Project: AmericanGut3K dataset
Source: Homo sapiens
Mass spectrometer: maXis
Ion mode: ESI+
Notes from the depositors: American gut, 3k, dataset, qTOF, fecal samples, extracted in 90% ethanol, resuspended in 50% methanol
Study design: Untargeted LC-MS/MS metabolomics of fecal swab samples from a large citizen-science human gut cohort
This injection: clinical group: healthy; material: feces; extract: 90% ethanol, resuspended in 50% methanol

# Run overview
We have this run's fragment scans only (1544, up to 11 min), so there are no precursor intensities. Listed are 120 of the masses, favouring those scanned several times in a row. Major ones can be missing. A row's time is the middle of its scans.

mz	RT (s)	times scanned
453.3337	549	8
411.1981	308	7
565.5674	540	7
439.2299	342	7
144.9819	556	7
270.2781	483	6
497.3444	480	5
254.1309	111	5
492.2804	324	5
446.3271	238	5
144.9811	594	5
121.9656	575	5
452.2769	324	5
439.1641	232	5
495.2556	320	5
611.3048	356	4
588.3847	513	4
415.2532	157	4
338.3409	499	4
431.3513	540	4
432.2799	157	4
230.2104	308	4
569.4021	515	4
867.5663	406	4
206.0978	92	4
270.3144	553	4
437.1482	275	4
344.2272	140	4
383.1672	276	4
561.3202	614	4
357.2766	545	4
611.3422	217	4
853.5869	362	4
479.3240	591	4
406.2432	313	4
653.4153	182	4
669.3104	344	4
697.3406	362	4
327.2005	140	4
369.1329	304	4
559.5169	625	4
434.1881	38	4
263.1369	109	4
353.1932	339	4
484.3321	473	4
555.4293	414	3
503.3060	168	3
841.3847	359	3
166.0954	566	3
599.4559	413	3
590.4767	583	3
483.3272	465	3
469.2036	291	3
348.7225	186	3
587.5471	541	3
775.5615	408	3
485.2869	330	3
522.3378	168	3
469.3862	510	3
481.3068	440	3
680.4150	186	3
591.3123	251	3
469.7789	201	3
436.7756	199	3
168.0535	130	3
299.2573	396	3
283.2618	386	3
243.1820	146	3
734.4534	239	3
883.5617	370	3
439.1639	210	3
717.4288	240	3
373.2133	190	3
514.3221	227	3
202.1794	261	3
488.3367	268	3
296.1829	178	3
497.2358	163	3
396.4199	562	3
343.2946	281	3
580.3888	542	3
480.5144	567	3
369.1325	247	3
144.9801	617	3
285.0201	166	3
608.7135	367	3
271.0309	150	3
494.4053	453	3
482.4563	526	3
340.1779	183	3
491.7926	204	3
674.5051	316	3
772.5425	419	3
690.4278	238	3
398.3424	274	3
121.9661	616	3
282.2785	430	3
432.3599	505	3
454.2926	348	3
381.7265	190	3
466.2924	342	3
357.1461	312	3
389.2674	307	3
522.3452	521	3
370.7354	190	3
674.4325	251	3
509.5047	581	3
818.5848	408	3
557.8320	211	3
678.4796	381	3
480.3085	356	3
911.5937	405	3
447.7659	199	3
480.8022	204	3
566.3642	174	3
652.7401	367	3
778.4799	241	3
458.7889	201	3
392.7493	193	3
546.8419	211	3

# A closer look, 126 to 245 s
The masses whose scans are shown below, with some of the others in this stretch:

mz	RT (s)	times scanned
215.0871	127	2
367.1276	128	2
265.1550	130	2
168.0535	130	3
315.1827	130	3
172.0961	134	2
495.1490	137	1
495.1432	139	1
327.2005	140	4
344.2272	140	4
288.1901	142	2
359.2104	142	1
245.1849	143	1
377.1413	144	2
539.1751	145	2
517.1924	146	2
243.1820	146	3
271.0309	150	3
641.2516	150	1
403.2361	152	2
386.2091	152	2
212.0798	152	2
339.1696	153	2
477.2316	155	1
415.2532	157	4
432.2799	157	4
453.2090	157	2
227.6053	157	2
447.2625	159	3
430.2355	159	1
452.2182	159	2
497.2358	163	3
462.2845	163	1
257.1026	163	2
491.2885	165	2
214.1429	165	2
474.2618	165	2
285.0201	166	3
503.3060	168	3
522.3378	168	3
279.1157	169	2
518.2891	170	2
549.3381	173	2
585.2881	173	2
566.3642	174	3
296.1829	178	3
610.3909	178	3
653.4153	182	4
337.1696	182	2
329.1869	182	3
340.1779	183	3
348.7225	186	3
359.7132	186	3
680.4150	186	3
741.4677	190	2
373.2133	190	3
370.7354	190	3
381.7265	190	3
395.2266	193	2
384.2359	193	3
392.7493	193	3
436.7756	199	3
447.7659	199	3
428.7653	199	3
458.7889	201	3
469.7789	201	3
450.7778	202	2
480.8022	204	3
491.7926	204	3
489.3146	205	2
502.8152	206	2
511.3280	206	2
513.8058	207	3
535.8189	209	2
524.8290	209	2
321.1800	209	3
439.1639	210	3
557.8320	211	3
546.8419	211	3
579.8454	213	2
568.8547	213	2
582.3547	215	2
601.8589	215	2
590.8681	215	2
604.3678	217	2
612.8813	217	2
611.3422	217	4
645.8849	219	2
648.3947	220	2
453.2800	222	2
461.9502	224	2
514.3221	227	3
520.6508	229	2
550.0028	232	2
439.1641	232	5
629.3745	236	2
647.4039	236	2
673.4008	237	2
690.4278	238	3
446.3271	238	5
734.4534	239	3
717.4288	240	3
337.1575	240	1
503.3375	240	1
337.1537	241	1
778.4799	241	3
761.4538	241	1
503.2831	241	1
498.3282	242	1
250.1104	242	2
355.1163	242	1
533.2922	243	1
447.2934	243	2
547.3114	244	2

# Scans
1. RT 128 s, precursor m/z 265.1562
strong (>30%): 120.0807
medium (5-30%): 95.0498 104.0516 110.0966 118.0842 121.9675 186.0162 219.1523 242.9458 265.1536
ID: Likely Phenylalanylvaline, CC(C)C(NC(=O)C(N)Cc1ccccc1)C(=O)O or a close isomer (C14H20N2O3, [M+H]+). Class: Carboxylic acids and derivatives. A better scan would help confirm this.
Annotated peaks: 95.0498: C6H7O+; 110.0966: C7H12N+; 120.0807: C8H10N+; 265.1536: C14H21N2O3+ precursor

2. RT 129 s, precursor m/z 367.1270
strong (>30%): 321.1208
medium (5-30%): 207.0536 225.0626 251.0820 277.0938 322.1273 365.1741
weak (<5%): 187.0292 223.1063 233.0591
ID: C20H19N2O5+; most likely C20H18N2O5 as [M+H]+. No structure assigned. A better scan would help confirm this.
Annotated peaks: 207.0536: C13H7N2O+; 233.0591: C16H9O2+; 251.0820: C15H11N2O2+; 277.0938: C14H15NO5+•; 321.1208: C19H17N2O3+ (CH2O2 lost)

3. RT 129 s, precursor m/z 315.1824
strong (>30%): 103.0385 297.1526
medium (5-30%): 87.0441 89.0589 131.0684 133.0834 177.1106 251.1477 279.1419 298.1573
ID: Probably not a sample metabolite as such: magnesium adduct ion, MgC15H31O3S+.

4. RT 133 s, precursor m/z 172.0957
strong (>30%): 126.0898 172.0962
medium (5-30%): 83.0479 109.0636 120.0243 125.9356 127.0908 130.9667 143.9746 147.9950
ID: The ion is C8H14NO3+. A better scan would help confirm this.

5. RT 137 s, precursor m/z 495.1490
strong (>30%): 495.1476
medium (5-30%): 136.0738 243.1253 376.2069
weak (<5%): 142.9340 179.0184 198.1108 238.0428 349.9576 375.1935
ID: Best ion formula, uncertain: C19H28KN4O9+. This ion alone may not settle the call.
Annotated peaks: 136.0738: C6H8N4+•; 238.0428: C4H13KN3O6+; 243.1253: C13H20KN2+; 495.1476: C19H28KN4O9+ precursor

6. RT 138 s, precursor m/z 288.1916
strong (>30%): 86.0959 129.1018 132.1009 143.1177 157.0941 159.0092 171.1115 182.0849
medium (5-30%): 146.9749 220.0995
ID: C13H26N3O4+; most likely C13H25N3O4 as [M+H]+. No structure assigned.

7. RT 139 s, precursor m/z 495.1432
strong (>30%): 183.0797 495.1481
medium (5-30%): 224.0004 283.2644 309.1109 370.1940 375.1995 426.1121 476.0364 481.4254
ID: Formula: undetermined. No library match.

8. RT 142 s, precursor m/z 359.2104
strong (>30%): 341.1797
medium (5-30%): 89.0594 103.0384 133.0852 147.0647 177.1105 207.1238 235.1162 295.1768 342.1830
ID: Probably not a sample metabolite as such: magnesium adduct ion, MgC17H35O4S+.

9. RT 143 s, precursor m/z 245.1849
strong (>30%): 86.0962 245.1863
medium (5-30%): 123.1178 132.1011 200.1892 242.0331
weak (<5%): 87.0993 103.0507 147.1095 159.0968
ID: C12H25N2O3+; most likely C12H24N2O3 as [M+H]+. No structure assigned. Class: Carboxylic acids and derivatives. A better scan would help confirm this.
Possible structures for C12H24N2O3 [M+H]+ (probability): Leucylleucine, CC(C)CC(N)C(=O)NC(CC(C)C)C(=O)O: 0.24; H-Leu-Ile-OH, CCC(C)C(NC(=O)C(N)CC(C)C)C(=O)O: 0.07; H-Ile-Leu-OH, CCC(C)C(N)C(=O)NC(CC(C)C)C(=O)O: 0.05; not listed: 0.64
Annotated peaks: 86.0962: C5H12N+; 103.0507: C3H7N2O2+; 132.1011: C6H14NO2+; 245.1863: C12H25N2O3+ precursor

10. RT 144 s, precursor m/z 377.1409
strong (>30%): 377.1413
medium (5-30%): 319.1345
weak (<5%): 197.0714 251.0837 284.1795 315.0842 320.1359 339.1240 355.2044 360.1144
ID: Best ion formula, uncertain: C14H26NaO10+. A better scan would help confirm this.
Annotated peaks: 319.1345: C12H24NaO8+ (C2H2O2 lost); 339.1240: C11H24NaO10+ (C3H2 lost); 377.1413: C14H26NaO10+ precursor

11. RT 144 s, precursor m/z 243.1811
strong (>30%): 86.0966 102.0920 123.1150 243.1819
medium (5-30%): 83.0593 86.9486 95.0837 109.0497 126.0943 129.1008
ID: Low-mass fragments fit 102.0920 C5H12NO+, 86.0966 C5H12N+. Often a marker: 86.0966 (leucine or isoleucine immonium); isomers are possible. Formula: undetermined. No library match.

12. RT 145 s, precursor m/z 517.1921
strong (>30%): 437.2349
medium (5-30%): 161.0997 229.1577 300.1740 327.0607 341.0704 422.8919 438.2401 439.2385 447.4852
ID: Best ion formula, uncertain: C18H38NaO13S+. This ion alone may not settle the call.
Annotated peaks: 161.0997: C8H17OS+; 229.1577: C16H21O+; 341.0704: C9H18NaO12+; 437.2349: C18H38NaO10+ (SO3 lost)

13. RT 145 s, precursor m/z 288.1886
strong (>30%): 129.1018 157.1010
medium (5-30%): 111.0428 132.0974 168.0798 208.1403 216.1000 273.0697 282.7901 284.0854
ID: Formula: undetermined. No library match.

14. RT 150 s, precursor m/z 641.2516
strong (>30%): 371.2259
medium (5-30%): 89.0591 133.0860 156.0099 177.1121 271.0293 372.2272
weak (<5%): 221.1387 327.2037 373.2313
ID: Low-mass fragments fit 133.0860 C6H13O3+, 89.0591 C4H9O2+. Often a marker: 133.0860 (polyethylene glycol unit); isomers are possible. Formula: undetermined. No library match.

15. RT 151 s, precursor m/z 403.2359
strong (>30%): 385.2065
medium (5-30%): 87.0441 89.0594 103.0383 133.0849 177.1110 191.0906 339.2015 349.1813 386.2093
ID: Probably not a sample metabolite as such: magnesium adduct ion, MgC14H36N4O6Na+.

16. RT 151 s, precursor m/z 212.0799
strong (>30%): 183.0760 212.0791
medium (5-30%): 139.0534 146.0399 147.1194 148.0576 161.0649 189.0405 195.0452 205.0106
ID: Formula: undetermined. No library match.

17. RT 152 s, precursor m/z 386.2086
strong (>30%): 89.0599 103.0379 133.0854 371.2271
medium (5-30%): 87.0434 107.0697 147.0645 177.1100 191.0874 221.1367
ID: Probably not a sample metabolite as such: magnesium adduct ion, MgC13H34N2O9+.

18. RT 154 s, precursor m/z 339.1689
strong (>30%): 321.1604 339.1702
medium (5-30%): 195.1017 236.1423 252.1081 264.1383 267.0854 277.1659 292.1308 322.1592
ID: Best ion formula, uncertain: C20H23N2O3+. A better scan would help confirm this.
Annotated peaks: 195.1017: C11H15O3+; 236.1423: C17H18N+; 264.1383: C18H18NO+ (C2H5NO2 lost); 292.1308: C19H18NO2+ (CH5NO lost); 321.1604: C20H21N2O2+ (H2O lost); 339.1702: C20H23N2O3+ precursor

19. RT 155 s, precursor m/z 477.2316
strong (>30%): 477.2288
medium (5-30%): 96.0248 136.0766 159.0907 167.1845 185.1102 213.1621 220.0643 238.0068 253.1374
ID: Best ion formula, uncertain: C20H38NaO11+. This ion alone may not settle the call.

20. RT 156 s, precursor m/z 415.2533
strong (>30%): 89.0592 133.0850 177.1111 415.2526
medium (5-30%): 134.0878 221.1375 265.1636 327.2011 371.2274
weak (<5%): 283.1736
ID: Neutral formula C18H38O10 ([M+H]+); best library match Nonaethylene glycol, SMILES OCCOCCOCCOCCOCCOCCOCCOCCOCCO. Belongs to Organic oxygen compounds > Organooxygen compounds.
Annotated peaks: 89.0592: C4H9O2+ from *CCOCCO; 133.0850: C6H13O3+ from *CCOCCOCCO; 177.1111: C8H17O4+ from *CCOCCOCCOCCO; 221.1375: C10H21O5+ from *CCOCCOCCOCCOCCO; 265.1636: C12H25O6+ from *CCOCCOCCOCCOCCOCCO; 283.1736: C12H27O7+ from *OCCOCCOCCOCCOCCOCCO; 327.2011: C14H31O8+ from *OCCOCCOCCOCCOCCOCCOCCO; 371.2274: C16H35O9+ (C2H4O lost); 415.2526: C18H39O10+ precursor

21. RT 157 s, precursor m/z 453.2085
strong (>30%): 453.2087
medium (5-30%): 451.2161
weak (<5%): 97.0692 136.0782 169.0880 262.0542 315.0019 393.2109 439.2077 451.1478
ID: Comes out with scan 20, and together they fit one molecule, C18H38O10, as [M+H]+ there and [M+K]+ here. So this ion is probably C18H38KO10+.

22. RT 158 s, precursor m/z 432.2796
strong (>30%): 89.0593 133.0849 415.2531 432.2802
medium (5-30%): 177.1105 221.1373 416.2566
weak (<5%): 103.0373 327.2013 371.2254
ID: Elutes with scan 20, and the two masses fit one molecule, C18H38O10, as [M+H]+ there and [M+NH4]+ here. [M+NH4]+ of C18H38O10, probably Nonaethylene glycol, OCCOCCOCCOCCOCCOCCOCCOCCOCCO. Class: Organooxygen compounds.
Possible structures for C18H38O10 [M+NH4]+ (probability): Nonaethylene glycol, OCCOCCOCCOCCOCCOCCOCCOCCOCCO: 0.87; not listed: 0.13
Annotated peaks: 89.0593: C4H9O2+ from *CCOCCO; 133.0849: C6H13O3+ from *CCOCCOCCO; 221.1373: C10H21O5+ from *CCOCCOCCOCCOCCO; 415.2531: C18H39O10+ (NH3 lost); 432.2802: C18H42NO10+ precursor

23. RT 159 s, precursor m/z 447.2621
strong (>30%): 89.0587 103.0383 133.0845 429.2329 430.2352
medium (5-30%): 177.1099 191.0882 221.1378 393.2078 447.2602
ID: Low-mass fragments fit 103.0383 C4H7O3+, 89.0587 C4H9O2+. Often a marker: 89.0587 (polyethylene glycol unit); isomers are possible. Formula: undetermined. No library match.

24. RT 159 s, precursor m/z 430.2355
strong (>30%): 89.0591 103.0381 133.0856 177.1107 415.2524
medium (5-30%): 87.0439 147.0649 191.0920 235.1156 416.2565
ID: Low-mass fragments fit 103.0381 C4H7O3+, 89.0591 C4H9O2+, 87.0439 C4H7O2+. Often a marker: 89.0591 (polyethylene glycol unit); isomers are possible. Formula: undetermined. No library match.

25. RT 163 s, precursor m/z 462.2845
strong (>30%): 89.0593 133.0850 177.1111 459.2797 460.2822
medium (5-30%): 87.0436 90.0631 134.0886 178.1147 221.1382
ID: Low-mass fragments fit 89.0593 C4H9O2+, 87.0436 C4H7O2+. Often a marker: 89.0593 (polyethylene glycol unit); isomers are possible. Tentative formulas, best first: C26H40NO6+ 0.24. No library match.

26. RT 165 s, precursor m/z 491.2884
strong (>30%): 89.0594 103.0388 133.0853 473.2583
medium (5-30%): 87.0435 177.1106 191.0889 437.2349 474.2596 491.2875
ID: Best ion formula, uncertain: C28H44O5P+. The call may need more than this one scan.

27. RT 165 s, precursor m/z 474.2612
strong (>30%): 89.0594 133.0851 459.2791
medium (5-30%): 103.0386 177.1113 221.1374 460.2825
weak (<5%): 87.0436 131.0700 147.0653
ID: Low-mass fragments fit 103.0386 C4H7O3+, 89.0594 C4H9O2+. Often a marker: 89.0594 (polyethylene glycol unit); isomers are possible. Formula: undetermined. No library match.

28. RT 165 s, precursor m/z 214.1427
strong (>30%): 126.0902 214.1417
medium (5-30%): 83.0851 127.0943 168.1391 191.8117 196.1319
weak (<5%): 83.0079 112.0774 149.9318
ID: C11H20NO3+; most likely C11H19NO3 as [M+H]+. No structure assigned. A better scan would help confirm this.
Annotated peaks: 83.0851: C6H11+; 126.0902: C7H12NO+ (C4H8O2 lost); 196.1319: C11H18NO2+ (H2O lost); 214.1417: C11H20NO3+ precursor

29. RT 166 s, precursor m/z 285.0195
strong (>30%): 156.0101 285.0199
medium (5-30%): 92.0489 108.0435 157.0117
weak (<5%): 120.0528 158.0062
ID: [M+H]+ of C10H9ClN4O2S, probably Sulfachloropyridazine, Nc1ccc(S(=O)(=O)Nc2ccc(Cl)nn2)cc1. Class: Benzene and substituted derivatives.
Possible structures for C10H9ClN4O2S [M+H]+ (probability): Sulfachloropyridazine, Nc1ccc(S(=O)(=O)Nc2ccc(Cl)nn2)cc1: 0.90; Sulfaclozine, Nc1ccc(S(=O)(=O)Nc2cncc(Cl)n2)cc1: 0.04; not listed: 0.06
Annotated peaks: 92.0489: C6H6N+ from *c1ccc(N)cc1; 108.0435: C6H6NO+; 285.0199: C10H10ClN4O2S+ precursor

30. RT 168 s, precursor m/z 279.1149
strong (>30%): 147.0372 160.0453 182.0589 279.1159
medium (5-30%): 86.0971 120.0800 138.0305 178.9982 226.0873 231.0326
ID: Low-mass fragments fit 120.0800 C8H10N+, 86.0971 C5H12N+. Often a marker: 120.0800 (phenylalanine immonium), 86.0971 (leucine or isoleucine immonium); isomers are possible. Formula: undetermined. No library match.

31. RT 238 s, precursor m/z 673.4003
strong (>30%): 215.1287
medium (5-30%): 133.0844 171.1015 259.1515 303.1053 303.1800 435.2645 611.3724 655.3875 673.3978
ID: C31H61O15+; most likely C31H60O15 as [M+H]+. No structure assigned.
Possible structures for C31H60O15 [M+H]+ (probability): O=C(O)CCCCCCCC(=O)OCCOCCOCCOCCOCCOCCOCCOCCOCCOCCOCCO (in silico): 0.22; not listed: 0.78
Annotated peaks: 171.1015: C9H15O3+; 215.1287: C11H19O4+; 303.1053: C13H19O8+; 303.1800: C15H27O6+; 655.3875: C31H59O14+ (H2O lost); 673.3978: C31H61O15+ precursor

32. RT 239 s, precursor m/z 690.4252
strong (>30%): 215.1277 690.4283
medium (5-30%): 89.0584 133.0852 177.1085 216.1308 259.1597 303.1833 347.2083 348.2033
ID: Comes out with scan 31, and together they fit one molecule, C31H60O15, as [M+H]+ there and [M+NH4]+ here. That would make the ion C31H64NO15+.
Annotated peaks: 133.0852: C6H13O3+; 215.1277: C11H19O4+; 303.1833: C18H25NO3+•; 347.2083: C20H29NO4+•; 690.4283: C31H64NO15+ precursor

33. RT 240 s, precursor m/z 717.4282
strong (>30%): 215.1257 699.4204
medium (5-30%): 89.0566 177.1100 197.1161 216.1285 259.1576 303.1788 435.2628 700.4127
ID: The ion is C33H65O16+. A better scan would help confirm this.

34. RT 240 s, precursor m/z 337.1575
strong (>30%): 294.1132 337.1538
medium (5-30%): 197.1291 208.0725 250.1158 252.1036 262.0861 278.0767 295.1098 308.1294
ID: Precursor loses C3H6 to 295.1098. Formula: undetermined. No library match.

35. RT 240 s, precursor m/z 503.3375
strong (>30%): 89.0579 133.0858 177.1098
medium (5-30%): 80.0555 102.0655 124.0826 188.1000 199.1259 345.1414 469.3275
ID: Best ion formula, uncertain: C30H47O6+. A better scan would help confirm this.

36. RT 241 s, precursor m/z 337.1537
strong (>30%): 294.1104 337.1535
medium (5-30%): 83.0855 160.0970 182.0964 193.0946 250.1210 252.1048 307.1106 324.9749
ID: Best ion formula, uncertain: C20H21N2O3+. A better scan would help confirm this.

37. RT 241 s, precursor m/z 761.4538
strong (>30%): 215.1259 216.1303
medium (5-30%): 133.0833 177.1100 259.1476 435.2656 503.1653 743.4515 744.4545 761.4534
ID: The ion is C35H69O17+. A better scan would help confirm this.

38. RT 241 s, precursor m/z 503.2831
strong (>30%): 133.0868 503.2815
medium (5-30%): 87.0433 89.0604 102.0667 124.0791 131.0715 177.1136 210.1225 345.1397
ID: Best ion formula, uncertain: C23H44NaO10+. This ion alone may not settle the call.

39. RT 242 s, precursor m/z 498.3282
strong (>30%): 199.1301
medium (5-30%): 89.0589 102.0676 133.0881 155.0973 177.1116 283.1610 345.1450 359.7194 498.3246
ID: Best ion formula, uncertain: C23H48NO10+. A better scan would help confirm this. Some main peaks are unassigned, so the spectrum may be mixed.

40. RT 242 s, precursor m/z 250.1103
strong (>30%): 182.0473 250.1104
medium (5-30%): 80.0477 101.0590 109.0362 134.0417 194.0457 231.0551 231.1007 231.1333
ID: Best ion formula, uncertain: C11H16N5S+. A better scan would help confirm this.

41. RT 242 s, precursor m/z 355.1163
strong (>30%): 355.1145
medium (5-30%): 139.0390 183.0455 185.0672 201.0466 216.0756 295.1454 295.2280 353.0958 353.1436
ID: Best ion formula, uncertain: C20H19O6+. A better scan would help confirm this.

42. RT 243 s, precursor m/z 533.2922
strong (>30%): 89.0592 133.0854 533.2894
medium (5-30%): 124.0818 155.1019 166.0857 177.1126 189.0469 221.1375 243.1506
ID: Low-mass fragments fit 89.0592 C4H9O2+. Often a marker: 89.0592 (polyethylene glycol unit); isomers are possible. Formula: undetermined. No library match.

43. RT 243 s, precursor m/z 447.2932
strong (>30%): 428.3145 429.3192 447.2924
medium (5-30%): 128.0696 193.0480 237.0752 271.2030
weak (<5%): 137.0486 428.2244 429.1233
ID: Best ion formula, uncertain: C21H44NaO8+. This ion alone may not settle the call. Some main peaks are unassigned, so the spectrum may be mixed.

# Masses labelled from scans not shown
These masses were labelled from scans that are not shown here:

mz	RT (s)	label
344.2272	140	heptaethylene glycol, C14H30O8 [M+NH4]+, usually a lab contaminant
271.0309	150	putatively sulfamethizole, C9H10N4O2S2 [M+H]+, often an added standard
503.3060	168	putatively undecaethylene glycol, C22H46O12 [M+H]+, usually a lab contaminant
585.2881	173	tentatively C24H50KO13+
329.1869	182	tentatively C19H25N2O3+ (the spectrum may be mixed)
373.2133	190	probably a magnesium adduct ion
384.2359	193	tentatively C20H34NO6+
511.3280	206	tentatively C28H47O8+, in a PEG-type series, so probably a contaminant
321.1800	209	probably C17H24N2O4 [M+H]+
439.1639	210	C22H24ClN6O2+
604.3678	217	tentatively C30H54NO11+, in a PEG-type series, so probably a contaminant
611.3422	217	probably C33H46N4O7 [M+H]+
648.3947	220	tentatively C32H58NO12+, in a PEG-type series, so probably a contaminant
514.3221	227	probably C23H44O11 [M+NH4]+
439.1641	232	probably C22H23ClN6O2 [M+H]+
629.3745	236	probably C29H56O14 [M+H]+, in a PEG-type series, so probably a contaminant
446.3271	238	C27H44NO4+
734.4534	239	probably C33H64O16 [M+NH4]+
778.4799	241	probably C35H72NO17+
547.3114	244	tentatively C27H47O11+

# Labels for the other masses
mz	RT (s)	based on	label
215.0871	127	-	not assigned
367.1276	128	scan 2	probably C20H18N2O5 [M+H]+
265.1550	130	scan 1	likely Phenylalanylvaline or an isomer, C14H20N2O3 [M+H]+
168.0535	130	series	likely an ethoxylated polymer, in a series 44.026 Da apart in neutral mass
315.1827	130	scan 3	probably a magnesium adduct ion, in a PEG-type series, so probably a contaminant
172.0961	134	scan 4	probably C8H14NO3+
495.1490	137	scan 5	tentatively C19H28KN4O9+
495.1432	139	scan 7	not assigned
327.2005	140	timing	probably [M+H]+ of the molecule that gives 344.2272 (heptaethylene glycol), usually a lab contaminant
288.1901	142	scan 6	probably C13H25N3O4 [M+H]+
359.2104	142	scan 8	probably a magnesium adduct ion, in a PEG-type series, so probably a contaminant
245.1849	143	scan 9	probably C12H24N2O3 [M+H]+
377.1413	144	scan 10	tentatively C14H26NaO10+
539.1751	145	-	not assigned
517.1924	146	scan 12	tentatively C18H38NaO13S+
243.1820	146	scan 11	not assigned
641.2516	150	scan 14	not assigned
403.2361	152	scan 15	probably a magnesium adduct ion, in a PEG-type series, so probably a contaminant
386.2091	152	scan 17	probably a magnesium adduct ion
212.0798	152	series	likely an ethoxylated polymer, in a series 44.026 Da apart in neutral mass
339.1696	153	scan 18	tentatively C20H23N2O3+
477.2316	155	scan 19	tentatively C20H38NaO11+
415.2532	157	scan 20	putatively Nonaethylene glycol, C18H38O10 [M+H]+, usually a lab contaminant
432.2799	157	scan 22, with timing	probably [M+NH4]+ of the molecule that gives 415.2532 (putatively Nonaethylene glycol), usually a lab contaminant
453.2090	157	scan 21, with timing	probably [M+K]+ of the molecule that gives 415.2532 (putatively Nonaethylene glycol), usually a lab contaminant
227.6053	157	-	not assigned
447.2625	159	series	likely an ethoxylated polymer, in a series 44.026 Da apart in neutral mass
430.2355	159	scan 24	not assigned
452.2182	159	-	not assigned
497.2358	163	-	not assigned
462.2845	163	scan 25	not assigned
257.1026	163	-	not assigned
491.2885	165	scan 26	tentatively C28H44O5P+, in a PEG-type series, so probably a contaminant
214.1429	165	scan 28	probably C11H19NO3 [M+H]+
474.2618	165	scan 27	not assigned
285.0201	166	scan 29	likely Sulfachloropyridazine, C10H9ClN4O2S [M+H]+, often an added standard
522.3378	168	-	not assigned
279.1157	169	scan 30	not assigned
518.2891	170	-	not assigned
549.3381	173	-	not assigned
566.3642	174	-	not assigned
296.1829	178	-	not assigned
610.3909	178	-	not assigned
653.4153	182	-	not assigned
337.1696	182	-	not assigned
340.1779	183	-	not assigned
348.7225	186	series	likely an ethoxylated polymer, in a series 44.026 Da apart in neutral mass
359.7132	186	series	likely an ethoxylated polymer, in a series 44.026 Da apart in neutral mass
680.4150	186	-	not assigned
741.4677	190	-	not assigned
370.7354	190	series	likely an ethoxylated polymer, in a series 44.026 Da apart in neutral mass
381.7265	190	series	likely an ethoxylated polymer, in a series 44.026 Da apart in neutral mass
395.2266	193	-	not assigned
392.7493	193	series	likely an ethoxylated polymer, in a series 44.026 Da apart in neutral mass
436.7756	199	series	likely an ethoxylated polymer, in a series 44.026 Da apart in neutral mass
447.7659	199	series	likely an ethoxylated polymer, in a series 44.026 Da apart in neutral mass
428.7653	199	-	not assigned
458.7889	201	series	likely an ethoxylated polymer, in a series 44.026 Da apart in neutral mass
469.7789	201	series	likely an ethoxylated polymer, in a series 44.026 Da apart in neutral mass
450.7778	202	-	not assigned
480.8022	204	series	likely an ethoxylated polymer, in a series 44.026 Da apart in neutral mass
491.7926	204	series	likely an ethoxylated polymer, in a series 44.026 Da apart in neutral mass
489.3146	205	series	likely an ethoxylated polymer, in a series 44.026 Da apart in neutral mass
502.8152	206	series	likely an ethoxylated polymer, in a series 44.026 Da apart in neutral mass
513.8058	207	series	likely an ethoxylated polymer, in a series 44.026 Da apart in neutral mass
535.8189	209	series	likely an ethoxylated polymer, in a series 44.026 Da apart in neutral mass
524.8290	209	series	likely an ethoxylated polymer, in a series 44.026 Da apart in neutral mass
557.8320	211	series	likely an ethoxylated polymer, in a series 44.026 Da apart in neutral mass
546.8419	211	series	likely an ethoxylated polymer, in a series 44.026 Da apart in neutral mass
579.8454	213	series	likely an ethoxylated polymer, in a series 44.026 Da apart in neutral mass
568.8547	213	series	likely an ethoxylated polymer, in a series 44.026 Da apart in neutral mass
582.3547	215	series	likely an ethoxylated polymer, in a series 44.026 Da apart in neutral mass
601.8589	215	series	likely an ethoxylated polymer, in a series 44.026 Da apart in neutral mass
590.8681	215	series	likely an ethoxylated polymer, in a series 44.026 Da apart in neutral mass
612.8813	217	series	likely an ethoxylated polymer, in a series 44.026 Da apart in neutral mass
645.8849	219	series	likely an ethoxylated polymer, in a series 44.026 Da apart in neutral mass
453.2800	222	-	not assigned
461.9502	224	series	likely an ethoxylated polymer, in a series 44.026 Da apart in neutral mass
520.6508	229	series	likely an ethoxylated polymer, in a series 44.026 Da apart in neutral mass
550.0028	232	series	likely an ethoxylated polymer, in a series 44.026 Da apart in neutral mass
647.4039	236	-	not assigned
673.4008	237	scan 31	probably C31H60O15 [M+H]+, in a PEG-type series, so probably a contaminant
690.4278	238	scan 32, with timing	probably [M+NH4]+ of the molecule that gives 673.4008 (C31H60O15), in a PEG-type series, so probably a contaminant
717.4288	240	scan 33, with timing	probably [M+H]+ of the molecule that gives 734.4534 (C33H64O16)
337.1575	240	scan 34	not assigned
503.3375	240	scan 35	tentatively C30H47O6+
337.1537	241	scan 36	tentatively C20H21N2O3+
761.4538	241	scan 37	probably C35H69O17+, in a PEG-type series, so probably a contaminant
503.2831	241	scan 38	tentatively C23H44NaO10+
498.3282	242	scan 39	tentatively C23H48NO10+ (the spectrum may be mixed), in a PEG-type series, so probably a contaminant
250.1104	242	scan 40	tentatively C11H16N5S+
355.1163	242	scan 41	tentatively C20H19O6+
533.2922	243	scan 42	not assigned
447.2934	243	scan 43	tentatively C21H44NaO8+ (the spectrum may be mixed)

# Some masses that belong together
- At 140 s, 2 masses probably come from one molecule, heptaethylene glycol (C14H30O8), usually a lab contaminant: 344.2272 [M+NH4]+ and 327.2005 [M+H]+.
- At 157 s, 3 masses probably come from one molecule, putatively Nonaethylene glycol (C18H38O10), usually a lab contaminant: 415.2532 [M+H]+, 432.2799 [M+NH4]+ and 453.2090 [M+K]+.
- At 237 s, 2 masses probably come from one molecule, C31H60O15, in a PEG-type series, so probably a contaminant: 673.4008 [M+H]+ and 690.4278 [M+NH4]+.
- At 239 s, 2 masses probably come from one molecule, C33H64O16: 734.4534 [M+NH4]+ and 717.4288 [M+H]+.